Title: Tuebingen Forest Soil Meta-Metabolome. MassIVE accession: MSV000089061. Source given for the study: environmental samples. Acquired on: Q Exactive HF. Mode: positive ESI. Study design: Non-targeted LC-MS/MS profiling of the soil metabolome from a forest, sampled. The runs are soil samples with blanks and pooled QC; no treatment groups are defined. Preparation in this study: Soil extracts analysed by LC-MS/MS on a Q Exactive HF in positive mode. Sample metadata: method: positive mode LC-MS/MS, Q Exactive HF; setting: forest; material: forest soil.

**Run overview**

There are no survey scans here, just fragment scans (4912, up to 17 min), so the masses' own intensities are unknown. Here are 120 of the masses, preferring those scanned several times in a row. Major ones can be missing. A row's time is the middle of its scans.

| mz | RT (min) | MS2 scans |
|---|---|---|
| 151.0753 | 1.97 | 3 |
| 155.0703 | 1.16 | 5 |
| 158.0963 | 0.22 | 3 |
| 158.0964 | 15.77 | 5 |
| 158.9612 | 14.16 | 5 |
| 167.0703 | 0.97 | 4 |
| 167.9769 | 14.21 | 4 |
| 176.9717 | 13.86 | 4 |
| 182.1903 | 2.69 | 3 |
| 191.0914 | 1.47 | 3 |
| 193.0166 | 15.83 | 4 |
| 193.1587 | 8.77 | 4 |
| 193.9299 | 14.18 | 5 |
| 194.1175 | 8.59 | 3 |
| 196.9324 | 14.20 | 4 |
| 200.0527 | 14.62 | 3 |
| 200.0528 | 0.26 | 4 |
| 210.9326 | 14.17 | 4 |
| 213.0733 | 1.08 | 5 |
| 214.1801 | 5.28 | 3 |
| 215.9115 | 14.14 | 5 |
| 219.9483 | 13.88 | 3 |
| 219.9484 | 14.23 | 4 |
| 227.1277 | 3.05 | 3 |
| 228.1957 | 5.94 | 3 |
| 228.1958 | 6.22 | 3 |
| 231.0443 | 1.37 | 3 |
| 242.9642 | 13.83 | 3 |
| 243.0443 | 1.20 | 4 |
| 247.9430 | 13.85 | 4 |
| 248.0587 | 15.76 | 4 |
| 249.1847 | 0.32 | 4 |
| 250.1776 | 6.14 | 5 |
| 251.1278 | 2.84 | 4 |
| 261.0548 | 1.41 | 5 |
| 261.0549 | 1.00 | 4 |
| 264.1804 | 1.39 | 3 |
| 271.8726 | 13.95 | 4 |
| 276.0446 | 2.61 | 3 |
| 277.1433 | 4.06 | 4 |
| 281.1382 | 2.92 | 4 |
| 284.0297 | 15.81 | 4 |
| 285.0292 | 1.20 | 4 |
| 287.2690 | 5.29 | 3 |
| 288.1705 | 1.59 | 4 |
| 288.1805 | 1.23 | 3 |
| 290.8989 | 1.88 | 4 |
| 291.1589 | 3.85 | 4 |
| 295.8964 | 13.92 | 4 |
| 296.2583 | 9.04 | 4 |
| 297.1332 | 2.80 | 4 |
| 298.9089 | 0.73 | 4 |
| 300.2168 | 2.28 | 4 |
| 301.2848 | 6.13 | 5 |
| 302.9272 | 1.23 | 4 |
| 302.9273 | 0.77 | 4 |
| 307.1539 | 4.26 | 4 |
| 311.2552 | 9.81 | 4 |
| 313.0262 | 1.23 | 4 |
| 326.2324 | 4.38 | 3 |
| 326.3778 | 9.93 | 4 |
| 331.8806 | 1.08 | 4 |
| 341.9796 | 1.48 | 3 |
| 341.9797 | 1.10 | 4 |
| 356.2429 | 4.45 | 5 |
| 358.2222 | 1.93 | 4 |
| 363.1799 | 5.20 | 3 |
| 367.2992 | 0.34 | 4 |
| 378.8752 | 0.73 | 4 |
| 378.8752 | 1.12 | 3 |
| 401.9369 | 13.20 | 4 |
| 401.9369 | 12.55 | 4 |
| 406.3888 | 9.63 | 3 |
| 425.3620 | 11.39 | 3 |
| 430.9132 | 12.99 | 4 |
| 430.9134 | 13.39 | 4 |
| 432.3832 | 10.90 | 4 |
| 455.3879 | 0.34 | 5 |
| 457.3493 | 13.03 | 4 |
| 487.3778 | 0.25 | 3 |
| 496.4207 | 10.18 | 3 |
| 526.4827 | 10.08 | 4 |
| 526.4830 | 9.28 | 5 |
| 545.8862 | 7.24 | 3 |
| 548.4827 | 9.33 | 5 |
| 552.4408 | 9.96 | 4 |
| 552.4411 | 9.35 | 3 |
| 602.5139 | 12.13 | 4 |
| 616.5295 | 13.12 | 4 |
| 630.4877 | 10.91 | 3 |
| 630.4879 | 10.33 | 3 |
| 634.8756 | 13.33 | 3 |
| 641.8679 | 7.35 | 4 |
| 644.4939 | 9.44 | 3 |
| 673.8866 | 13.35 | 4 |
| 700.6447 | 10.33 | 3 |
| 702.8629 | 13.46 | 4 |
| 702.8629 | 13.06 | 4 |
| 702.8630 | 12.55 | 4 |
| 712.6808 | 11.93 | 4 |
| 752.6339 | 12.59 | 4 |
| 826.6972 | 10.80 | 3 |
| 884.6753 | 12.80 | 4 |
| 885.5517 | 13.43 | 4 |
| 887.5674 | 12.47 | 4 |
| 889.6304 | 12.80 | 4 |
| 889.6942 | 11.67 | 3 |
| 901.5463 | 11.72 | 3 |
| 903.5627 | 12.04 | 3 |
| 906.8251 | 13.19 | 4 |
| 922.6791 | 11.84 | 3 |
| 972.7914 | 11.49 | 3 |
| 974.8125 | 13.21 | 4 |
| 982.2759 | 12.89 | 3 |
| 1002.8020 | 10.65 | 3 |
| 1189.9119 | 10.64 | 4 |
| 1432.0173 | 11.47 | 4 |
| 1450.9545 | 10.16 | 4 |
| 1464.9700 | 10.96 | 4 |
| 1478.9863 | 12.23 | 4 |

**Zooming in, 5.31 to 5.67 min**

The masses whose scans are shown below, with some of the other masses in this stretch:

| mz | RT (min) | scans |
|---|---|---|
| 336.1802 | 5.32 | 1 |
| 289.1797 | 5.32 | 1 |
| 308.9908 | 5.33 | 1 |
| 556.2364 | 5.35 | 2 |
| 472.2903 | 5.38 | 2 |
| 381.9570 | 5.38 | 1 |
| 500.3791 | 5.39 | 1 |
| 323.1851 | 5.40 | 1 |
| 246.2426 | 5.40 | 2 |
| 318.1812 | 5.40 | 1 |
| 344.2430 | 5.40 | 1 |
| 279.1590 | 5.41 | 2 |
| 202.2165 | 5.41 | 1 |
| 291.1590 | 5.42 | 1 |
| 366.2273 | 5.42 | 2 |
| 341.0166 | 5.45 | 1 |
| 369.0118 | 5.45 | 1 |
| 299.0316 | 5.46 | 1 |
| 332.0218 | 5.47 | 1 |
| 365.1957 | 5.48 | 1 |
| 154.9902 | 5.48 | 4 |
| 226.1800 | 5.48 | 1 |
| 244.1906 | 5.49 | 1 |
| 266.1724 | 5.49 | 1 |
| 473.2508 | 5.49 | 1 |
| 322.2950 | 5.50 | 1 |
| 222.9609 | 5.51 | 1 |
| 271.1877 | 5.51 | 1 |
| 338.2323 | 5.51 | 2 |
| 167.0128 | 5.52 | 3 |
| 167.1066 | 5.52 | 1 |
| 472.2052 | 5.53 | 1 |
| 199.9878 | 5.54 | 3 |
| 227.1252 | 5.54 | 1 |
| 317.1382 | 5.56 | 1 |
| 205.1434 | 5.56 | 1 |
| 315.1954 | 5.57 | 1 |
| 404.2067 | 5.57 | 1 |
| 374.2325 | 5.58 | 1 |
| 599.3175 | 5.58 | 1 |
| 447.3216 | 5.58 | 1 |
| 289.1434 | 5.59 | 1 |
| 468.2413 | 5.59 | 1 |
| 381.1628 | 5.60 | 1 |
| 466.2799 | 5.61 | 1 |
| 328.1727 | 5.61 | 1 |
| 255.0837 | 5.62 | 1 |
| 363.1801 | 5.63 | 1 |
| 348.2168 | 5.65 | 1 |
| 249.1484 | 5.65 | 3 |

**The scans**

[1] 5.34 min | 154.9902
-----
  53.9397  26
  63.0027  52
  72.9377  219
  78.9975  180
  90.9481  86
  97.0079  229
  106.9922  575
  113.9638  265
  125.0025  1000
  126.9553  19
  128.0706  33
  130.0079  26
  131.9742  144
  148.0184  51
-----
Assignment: Probably not a sample metabolite as such: iron adduct ion, FeC4H7N2O+. A better scan would help confirm this.

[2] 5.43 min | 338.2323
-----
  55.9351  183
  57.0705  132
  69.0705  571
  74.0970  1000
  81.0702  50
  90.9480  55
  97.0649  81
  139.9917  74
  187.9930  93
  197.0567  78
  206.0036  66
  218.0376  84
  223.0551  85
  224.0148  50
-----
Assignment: Best ion formula, uncertain: C19H32NO4+.
Peaks:
- 57.0705: C4H9+
- 69.0705: C5H9+
- 81.0702: C6H9+
- 97.0649: C6H9O+

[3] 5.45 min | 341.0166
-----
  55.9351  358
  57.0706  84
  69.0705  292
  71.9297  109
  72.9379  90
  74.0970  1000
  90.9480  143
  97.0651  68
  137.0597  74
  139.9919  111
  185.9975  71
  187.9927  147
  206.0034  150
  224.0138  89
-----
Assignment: Fragments with one fitting formula: 97.0651 C6H9O+, 74.0970 C4H12N+, 69.0705 C5H9+.

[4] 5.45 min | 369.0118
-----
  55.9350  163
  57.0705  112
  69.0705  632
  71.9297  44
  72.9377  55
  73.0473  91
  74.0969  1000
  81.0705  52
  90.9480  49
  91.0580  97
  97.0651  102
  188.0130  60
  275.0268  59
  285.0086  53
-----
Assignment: Fragments with one fitting formula: 97.0651 C6H9O+, 81.0705 C6H9+, 74.0969 C4H12N+, 69.0705 C5H9+.

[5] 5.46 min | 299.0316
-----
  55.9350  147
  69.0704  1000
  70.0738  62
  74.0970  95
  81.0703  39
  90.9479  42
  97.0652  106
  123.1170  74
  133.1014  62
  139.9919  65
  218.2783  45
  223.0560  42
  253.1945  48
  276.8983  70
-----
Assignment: Fragments with one fitting formula: 97.0652 C6H9O+, 74.0970 C4H12N+, 69.0704 C5H9+. Ranked ion formulas (unconfirmed): C12H12O7P+ 0.27; C14H16ClOS2+ 0.09.

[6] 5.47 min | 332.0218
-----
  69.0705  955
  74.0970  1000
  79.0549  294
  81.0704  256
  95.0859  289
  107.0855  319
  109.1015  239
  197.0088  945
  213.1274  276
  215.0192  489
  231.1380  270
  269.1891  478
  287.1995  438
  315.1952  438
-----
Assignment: Fragments with one fitting formula: 109.1015 C8H13+, 107.0855 C8H11+, 95.0859 C7H11+, 81.0704 C6H9+, 74.0970 C4H12N+, 69.0705 C5H9+.

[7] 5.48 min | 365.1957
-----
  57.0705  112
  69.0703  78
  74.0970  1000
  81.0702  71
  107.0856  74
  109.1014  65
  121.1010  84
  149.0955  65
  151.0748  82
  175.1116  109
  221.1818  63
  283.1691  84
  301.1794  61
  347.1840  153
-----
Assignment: C20H29O6+; most likely C20H28O6 as [M+H]+. No structure assigned. Some main peaks are unassigned, so the spectrum may be mixed.

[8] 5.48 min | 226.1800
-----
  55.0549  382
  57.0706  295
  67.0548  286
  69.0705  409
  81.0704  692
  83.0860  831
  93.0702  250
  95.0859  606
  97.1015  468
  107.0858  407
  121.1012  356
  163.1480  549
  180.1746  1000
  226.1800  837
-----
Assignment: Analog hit: FA 13:1;O2 | [M+H-H2O]+ | delta -0.9840 | +HN -O. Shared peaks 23, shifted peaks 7. Ion formula C13H24NO2+. Probably O replaced by NH (such as acid to amide); the site is not known. Treat the relationship as a lead only.
Peaks:
- 55.0549: C4H7+ (C9H17NO2 lost)
- 57.0706: C4H9+ (C9H15NO2 lost)
- 67.0548: C5H7+ (C8H17NO2 lost)
- 69.0705: C5H9+ (C8H15NO2 lost)
- 81.0704: C6H9+ (C7H15NO2 lost)
- 83.0860: C6H11+ (C7H13NO2 lost)
- 93.0702: C7H9+ (C6H15NO2 lost)
- 95.0859: C7H11+ (C6H13NO2 lost)
- 97.1015: C7H13+ (C6H11NO2 lost)
- 107.0858: C8H11+ (C5H13NO2 lost)
- 163.1480: C12H19+ (CH5NO2 lost)
- 180.1746: C12H22N+ (CH2O2 lost)
- 226.1800: precursor

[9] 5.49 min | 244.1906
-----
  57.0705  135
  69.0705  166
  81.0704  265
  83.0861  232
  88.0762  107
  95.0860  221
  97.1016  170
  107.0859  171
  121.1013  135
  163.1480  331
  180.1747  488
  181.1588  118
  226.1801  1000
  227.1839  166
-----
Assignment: C13H26NO3+; most likely C13H25NO3 as [M+H]+. No structure assigned. Likely class: Fatty Acyls.
Ranked candidates for C13H25NO3 [M+H]+:
- 13-amino-13-oxotridecanoic acid, NC(=O)CCCCCCCCCCCC(=O)O (in silico) 0.21
- none of these 0.79
Peaks:
- 57.0705: C4H9+ (C9H17NO3 lost)
- 69.0705: C5H9+ (C8H17NO3 lost)
- 81.0704: C6H9+ (C7H17NO3 lost)
- 83.0861: C6H11+ (C7H15NO3 lost)
- 88.0762: C4H10NO+ (C9H16O2 lost)
- 95.0860: C7H11+ (C6H15NO3 lost)
- 97.1016: C7H13+ (C6H13NO3 lost)
- 107.0859: C8H11+
- 163.1480: C12H19+
- 180.1747: C12H22N+ (CH2O2 + H2O lost)
- 181.1588: C12H21O+ (CH5NO2 lost)
- 226.1801: C13H24NO2+ (H2O lost)

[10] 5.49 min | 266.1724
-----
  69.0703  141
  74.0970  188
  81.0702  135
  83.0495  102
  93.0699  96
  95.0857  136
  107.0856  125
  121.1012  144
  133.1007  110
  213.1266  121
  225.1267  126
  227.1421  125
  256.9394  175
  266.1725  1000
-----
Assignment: Appears at about the same time as scan 9, and the two masses fit one molecule, C13H25NO3, as [M+H]+ there and [M+Na]+ here. So this ion is probably C13H25NNaO3+.
Peaks:
- 69.0703: C5H9+ (C8H16NNaO3 lost)
- 74.0970: C4H12N+ (C9H13NaO3 lost)
- 81.0702: C6H9+ (C7H16NNaO3 lost)
- 83.0495: C5H7O+ (C8H18NNaO2 lost)
- 93.0699: C7H9+
- 95.0857: C7H11+ (C6H14NNaO3 lost)
- 107.0856: C8H11+
- 266.1725: precursor

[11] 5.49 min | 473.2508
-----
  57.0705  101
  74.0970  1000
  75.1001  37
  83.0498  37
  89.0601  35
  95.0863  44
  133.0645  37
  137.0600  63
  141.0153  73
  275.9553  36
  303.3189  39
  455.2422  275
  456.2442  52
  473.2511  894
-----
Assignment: Neutral losses: H2O to 455.2422. Fragments with one fitting formula: 137.0600 C8H9O2+, 74.0970 C4H12N+.

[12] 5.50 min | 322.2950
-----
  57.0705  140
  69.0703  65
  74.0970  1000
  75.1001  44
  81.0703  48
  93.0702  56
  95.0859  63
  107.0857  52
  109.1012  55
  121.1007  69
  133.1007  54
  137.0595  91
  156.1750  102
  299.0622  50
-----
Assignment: Fragments with one fitting formula: 109.1012 C8H13+, 107.0857 C8H11+, 95.0859 C7H11+, 93.0702 C7H9+, 74.0970 C4H12N+, 69.0703 C5H9+.

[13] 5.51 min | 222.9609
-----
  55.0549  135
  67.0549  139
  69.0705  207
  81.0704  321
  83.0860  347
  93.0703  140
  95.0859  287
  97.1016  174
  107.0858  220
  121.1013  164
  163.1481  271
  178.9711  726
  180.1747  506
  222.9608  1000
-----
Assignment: Neutral losses: CO2 to 178.9711.

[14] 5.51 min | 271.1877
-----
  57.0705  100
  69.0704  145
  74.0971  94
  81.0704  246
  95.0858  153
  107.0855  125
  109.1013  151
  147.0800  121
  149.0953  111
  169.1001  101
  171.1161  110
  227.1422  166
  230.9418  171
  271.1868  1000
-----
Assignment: Fragments with one fitting formula: 69.0704 C5H9+, 57.0705 C4H9+.

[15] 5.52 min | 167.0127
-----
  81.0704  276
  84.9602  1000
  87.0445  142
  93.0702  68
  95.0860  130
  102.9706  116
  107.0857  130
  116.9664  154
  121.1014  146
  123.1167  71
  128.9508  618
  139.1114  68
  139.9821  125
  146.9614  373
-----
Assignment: Reads as inorganic or metal-containing ion. A better scan would help confirm this.

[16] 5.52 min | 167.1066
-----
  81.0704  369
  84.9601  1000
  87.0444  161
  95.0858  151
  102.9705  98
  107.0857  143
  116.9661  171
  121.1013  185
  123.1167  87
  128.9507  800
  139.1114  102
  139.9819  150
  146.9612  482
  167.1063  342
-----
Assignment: C10H15O2+; most likely C10H14O2 as [M+H]+. No structure assigned. Some main peaks are unassigned, so the spectrum may be mixed.

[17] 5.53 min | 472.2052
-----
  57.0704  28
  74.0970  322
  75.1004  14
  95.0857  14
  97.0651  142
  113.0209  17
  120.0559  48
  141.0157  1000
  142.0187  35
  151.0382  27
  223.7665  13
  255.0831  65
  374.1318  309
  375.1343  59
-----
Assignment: Fragments with one fitting formula: 97.0651 C6H9O+, 74.0970 C4H12N+.

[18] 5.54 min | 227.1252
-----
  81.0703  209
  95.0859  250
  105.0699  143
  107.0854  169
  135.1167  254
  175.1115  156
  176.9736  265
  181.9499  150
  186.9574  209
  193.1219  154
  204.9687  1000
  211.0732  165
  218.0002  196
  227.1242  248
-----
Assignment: Best ion formula, uncertain: C10H20NaO4+. This spectrum alone may not be enough to confirm it. Some main peaks are unassigned, so the spectrum may be mixed.

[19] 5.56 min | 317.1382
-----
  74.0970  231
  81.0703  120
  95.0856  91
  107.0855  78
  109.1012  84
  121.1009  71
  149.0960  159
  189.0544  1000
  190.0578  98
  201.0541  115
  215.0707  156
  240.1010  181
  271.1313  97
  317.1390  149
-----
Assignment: C18H21O5+; most likely C18H20O5 as [M+H]+. No structure assigned.
Ranked candidates for C18H20O5 [M+H]+:
- CC(=O)OC(CC=C(C)C)c1coc(-c2cc(O)ccc2O)c1 0.19
- CC(=O)OC(CC=C(C)C)c1ccc(-c2cc(O)ccc2O)o1 0.05
- CC1(C(=O)O)CCCC2(C)c3ccc(C(=O)O)cc3C(=O)CC12 (in silico) 0.03
- none of these 0.73
Peaks:
- 81.0703: C6H9+
- 95.0856: C7H11+
- 107.0855: C8H11+
- 109.1012: C8H13+
- 149.0960: C10H13O+ (C8H8O4 lost)
- 189.0544: C11H9O3+ (C7H12O2 lost)
- 201.0541: C12H9O3+ (C6H12O2 lost)
- 215.0707: C13H11O3+ (C5H10O2 lost)
- 317.1390: precursor

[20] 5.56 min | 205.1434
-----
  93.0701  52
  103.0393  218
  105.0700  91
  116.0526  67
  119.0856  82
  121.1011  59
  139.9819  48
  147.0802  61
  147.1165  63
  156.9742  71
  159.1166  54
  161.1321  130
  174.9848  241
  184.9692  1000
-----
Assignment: Best ion formula, uncertain: C10H21O4+. This spectrum alone may not be enough to confirm it. Some main peaks are unassigned, so the spectrum may be mixed.

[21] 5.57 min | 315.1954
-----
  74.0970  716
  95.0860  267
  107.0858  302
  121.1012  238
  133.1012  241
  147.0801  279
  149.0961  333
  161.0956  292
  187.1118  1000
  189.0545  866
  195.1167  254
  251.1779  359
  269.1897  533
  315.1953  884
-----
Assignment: The ion is C20H27O3+.
Ranked candidates for C20H26O3 [M+H]+:
- CC(C)c1ccc2c(c1)C(=O)CC1C(C)(C(=O)O)CCCC21C 0.20
- 12-Oxograndiflorenic acid, C=C1CC23CCC4C(C)(C(=O)O)CCCC4(C)C2=CC(=O)C1C3 0.09
- none of these 0.71
Peaks:
- 95.0860: C7H11+
- 107.0858: C8H11+
- 147.0801: C10H11O+ (C10H16O2 lost)
- 149.0961: C10H13O+ (C10H14O2 lost)
- 161.0956: C11H13O+ (C9H14O2 lost)
- 187.1118: C13H15O+ (C7H12O2 lost)
- 189.0545: C11H9O3+ (C9H18 lost)
- 195.1167: C15H15+ (C5H12O3 lost)
- 269.1897: C19H25O+ (CH2O2 lost)
- 315.1953: precursor

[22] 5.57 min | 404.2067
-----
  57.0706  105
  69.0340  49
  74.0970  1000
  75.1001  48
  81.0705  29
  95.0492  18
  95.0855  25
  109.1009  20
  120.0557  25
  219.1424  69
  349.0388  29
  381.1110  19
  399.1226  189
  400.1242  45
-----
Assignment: Best ion formula, uncertain: C22H30NO6+. This ion alone may not settle the call.
Peaks:
- 57.0706: C4H9+
- 69.0340: C4H5O+
- 74.0970: C4H12N+

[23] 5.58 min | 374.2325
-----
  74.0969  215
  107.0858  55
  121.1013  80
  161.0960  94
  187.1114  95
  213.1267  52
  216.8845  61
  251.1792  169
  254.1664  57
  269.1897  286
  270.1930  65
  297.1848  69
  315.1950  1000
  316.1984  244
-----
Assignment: Best ion formula, uncertain: C22H32NO4+.

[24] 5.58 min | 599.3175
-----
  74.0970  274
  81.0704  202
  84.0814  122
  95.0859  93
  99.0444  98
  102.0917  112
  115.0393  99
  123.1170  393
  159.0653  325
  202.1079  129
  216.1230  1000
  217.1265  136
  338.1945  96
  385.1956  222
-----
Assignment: Fragments with one fitting formula: 159.0653 C7H11O4+, 123.1170 C9H15+, 115.0393 C5H7O3+, 102.0917 C5H12NO+, 99.0444 C5H7O2+, 95.0859 C7H11+, 84.0814 C5H10N+, 81.0704 C6H9+, 74.0970 C4H12N+. Ranked ion formulas (unconfirmed): C29H47N2O11+ 0.15.

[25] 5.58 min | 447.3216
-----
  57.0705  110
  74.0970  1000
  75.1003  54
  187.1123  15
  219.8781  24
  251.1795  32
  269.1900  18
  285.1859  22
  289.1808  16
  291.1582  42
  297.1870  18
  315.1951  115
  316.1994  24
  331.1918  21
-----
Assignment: Fragments with one fitting formula: 74.0970 C4H12N+. Ranked ion formulas (unconfirmed): C26H43N2O4+ 0.42.

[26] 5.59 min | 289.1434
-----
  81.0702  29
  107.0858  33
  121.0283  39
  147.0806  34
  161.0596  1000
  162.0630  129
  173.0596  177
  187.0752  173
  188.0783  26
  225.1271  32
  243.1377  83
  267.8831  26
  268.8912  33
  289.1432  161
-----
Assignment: Tentatively CC1(C(=O)O)CCCC2(C)c3ccc(O)cc3C(=O)CC12 (C17H20O4, [M+H]+). Likely class: Prenol lipids.
Ranked candidates for C17H20O4 [M+H]+:
- CC1(C(=O)O)CCCC2(C)c3ccc(O)cc3C(=O)CC12 0.64
- CC1(C(=O)O)CCCC2(C)c3cc(O)ccc3C(=O)CC12 (in silico) 0.03
- none of these 0.33
Peaks:
- 161.0596: C10H9O2+ (C7H12O2 lost)
- 173.0596: C11H9O2+ (C6H12O2 lost)
- 187.0752: C12H11O2+ (C5H10O2 lost)
- 243.1377: C16H19O2+ (CH2O2 lost)
- 289.1432: precursor

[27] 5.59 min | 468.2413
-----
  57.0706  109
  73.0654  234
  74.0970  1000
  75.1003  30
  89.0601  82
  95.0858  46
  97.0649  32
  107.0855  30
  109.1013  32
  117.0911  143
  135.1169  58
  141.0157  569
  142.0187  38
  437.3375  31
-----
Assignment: Fragments with one fitting formula: 135.1169 C10H15+, 117.0911 C6H13O2+, 89.0601 C4H9O2+, 74.0970 C4H12N+, 73.0654 C4H9O+. Ranked ion formulas (unconfirmed): C18H39NNaO11+ 0.10.

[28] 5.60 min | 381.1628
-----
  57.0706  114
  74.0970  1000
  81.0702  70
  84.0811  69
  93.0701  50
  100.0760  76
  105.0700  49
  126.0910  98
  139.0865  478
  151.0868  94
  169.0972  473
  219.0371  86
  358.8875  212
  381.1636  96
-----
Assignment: Fragments with one fitting formula: 169.0972 C8H13N2O2+, 151.0868 C8H11N2O+, 139.0865 C7H11N2O+, 100.0760 C5H10NO+, 93.0701 C7H9+, 84.0811 C5H10N+, 81.0702 C6H9+, 74.0970 C4H12N+. Ranked ion formulas (unconfirmed): C22H25N2O2S+ 0.36.

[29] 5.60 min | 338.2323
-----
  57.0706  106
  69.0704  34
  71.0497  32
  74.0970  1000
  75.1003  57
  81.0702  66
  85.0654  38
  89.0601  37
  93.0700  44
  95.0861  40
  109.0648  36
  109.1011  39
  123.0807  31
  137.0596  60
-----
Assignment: The ion is C19H32NO4+.
Peaks:
- 57.0706: C4H9+
- 81.0702: C6H9+
- 93.0700: C7H9+
- 137.0596: C8H9O2+

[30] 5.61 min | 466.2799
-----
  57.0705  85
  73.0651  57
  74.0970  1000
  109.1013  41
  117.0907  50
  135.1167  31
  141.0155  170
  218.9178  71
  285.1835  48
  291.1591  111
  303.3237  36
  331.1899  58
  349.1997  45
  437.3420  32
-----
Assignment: Best ion formula, uncertain: C25H40NO7+. This ion alone may not settle the call.
Peaks:
- 57.0705: C4H9+
- 73.0651: C4H9O+
- 109.1013: C8H13+
- 117.0907: C6H13O2+
- 291.1591: C17H23O4+ (C8H17NO3 lost)

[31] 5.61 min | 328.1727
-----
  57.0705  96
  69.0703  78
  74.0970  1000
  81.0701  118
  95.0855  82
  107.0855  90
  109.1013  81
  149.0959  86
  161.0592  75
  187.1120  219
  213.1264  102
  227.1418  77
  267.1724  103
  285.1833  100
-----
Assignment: Ranked ion formulas (unconfirmed): C20H26NOS+ 0.61. If right, neutral C20H25NOS, [M+H]+. If C20H26NOS+: peaks explained: 187.1120 C13H15O+, 149.0959 C10H13O+, 109.1013 C8H13+, 107.0855 C8H11+, 95.0855 C7H11+, 81.0701 C6H9+, 74.0970 C4H12N+, 69.0703 C5H9+, 57.0705 C4H9+.

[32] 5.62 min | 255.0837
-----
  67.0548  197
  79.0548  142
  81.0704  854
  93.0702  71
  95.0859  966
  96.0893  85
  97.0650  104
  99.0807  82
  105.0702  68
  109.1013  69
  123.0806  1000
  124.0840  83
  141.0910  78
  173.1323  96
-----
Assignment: Fragments with one fitting formula: 141.0910 C8H13O2+, 123.0806 C8H11O+, 105.0702 C8H9+, 99.0807 C6H11O+, 97.0650 C6H9O+, 95.0859 C7H11+, 93.0702 C7H9+, 81.0704 C6H9+, 79.0548 C6H7+. Ranked ion formulas (unconfirmed): C16H15OS+ 0.43; C10H16NaO6+ 0.21.

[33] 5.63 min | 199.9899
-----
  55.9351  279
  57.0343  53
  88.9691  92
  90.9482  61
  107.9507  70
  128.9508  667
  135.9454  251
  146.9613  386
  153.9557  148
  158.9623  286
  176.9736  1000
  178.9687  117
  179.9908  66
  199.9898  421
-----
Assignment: Reads as inorganic or metal-containing ion.

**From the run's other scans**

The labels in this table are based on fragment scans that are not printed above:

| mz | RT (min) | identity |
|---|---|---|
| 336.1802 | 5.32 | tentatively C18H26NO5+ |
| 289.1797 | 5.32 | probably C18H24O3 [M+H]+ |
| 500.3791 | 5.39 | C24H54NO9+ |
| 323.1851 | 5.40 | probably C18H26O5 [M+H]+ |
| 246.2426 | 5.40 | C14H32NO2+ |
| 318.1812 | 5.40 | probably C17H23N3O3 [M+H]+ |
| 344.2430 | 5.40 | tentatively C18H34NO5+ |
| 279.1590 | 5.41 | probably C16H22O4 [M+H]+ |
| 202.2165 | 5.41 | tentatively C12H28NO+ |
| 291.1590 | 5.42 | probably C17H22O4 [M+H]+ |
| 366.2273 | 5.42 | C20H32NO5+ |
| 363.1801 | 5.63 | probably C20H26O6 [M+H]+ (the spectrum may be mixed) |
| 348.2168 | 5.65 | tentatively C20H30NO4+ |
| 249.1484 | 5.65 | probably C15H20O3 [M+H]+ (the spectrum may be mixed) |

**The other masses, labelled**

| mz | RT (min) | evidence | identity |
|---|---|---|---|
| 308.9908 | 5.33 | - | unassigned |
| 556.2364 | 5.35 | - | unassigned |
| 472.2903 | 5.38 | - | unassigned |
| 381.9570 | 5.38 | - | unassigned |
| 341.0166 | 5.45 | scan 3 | unassigned |
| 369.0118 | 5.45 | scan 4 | unassigned |
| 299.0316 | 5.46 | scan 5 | unassigned |
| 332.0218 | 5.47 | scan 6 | unassigned |
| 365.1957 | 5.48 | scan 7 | probably C20H28O6 [M+H]+ (the spectrum may be mixed) |
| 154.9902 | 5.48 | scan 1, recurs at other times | probably an iron adduct ion (perhaps background, or a peak's tail) |
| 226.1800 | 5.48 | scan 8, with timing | probably [M+H-H2O]+ of the molecule that gives 244.1906 (C13H25NO3) |
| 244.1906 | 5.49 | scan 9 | probably C13H25NO3 [M+H]+ |
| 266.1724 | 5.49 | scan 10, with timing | probably [M+Na]+ of the molecule that gives 244.1906 (C13H25NO3) |
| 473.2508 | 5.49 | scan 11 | unassigned |
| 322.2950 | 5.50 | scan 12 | unassigned |
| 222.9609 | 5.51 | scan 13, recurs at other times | unassigned (perhaps background, or a peak's tail) |
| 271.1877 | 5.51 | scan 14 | unassigned |
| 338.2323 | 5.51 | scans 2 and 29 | tentatively C19H32NO4+ |
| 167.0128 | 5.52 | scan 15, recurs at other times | probably an inorganic or metal-containing ion (perhaps background, or a peak's tail) |
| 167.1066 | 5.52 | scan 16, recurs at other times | probably C10H14O2 [M+H]+ (the spectrum may be mixed) (perhaps background, or a peak's tail) |
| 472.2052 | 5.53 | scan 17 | unassigned |
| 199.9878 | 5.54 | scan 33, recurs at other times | probably an inorganic or metal-containing ion (perhaps background, or a peak's tail) |
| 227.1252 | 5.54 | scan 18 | tentatively C10H20NaO4+ (the spectrum may be mixed) |
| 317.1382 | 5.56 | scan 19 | probably C18H20O5 [M+H]+ |
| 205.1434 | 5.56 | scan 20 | tentatively C10H21O4+ (the spectrum may be mixed) |
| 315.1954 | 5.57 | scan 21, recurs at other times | C20H27O3+ (perhaps background, or a peak's tail) |
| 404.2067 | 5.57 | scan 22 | tentatively C22H30NO6+ |
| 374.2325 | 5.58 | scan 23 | tentatively C22H32NO4+ |
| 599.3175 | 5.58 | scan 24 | unassigned |
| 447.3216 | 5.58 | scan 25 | unassigned |
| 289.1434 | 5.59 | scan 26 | tentatively CC1(C(=O)O)CCCC2(C)c3ccc(O)cc3C(=O)CC12, C17H20O4 [M+H]+ |
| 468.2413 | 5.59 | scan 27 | unassigned |
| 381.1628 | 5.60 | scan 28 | unassigned |
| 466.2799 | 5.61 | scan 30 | tentatively C25H40NO7+ |
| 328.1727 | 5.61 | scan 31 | unassigned |
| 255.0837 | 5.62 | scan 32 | unassigned |

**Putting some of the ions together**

- At 5.49 min, 3 masses probably come from one molecule, C13H25NO3: 244.1906 [M+H]+, 266.1724 [M+Na]+ and 226.1800 [M+H-H2O]+.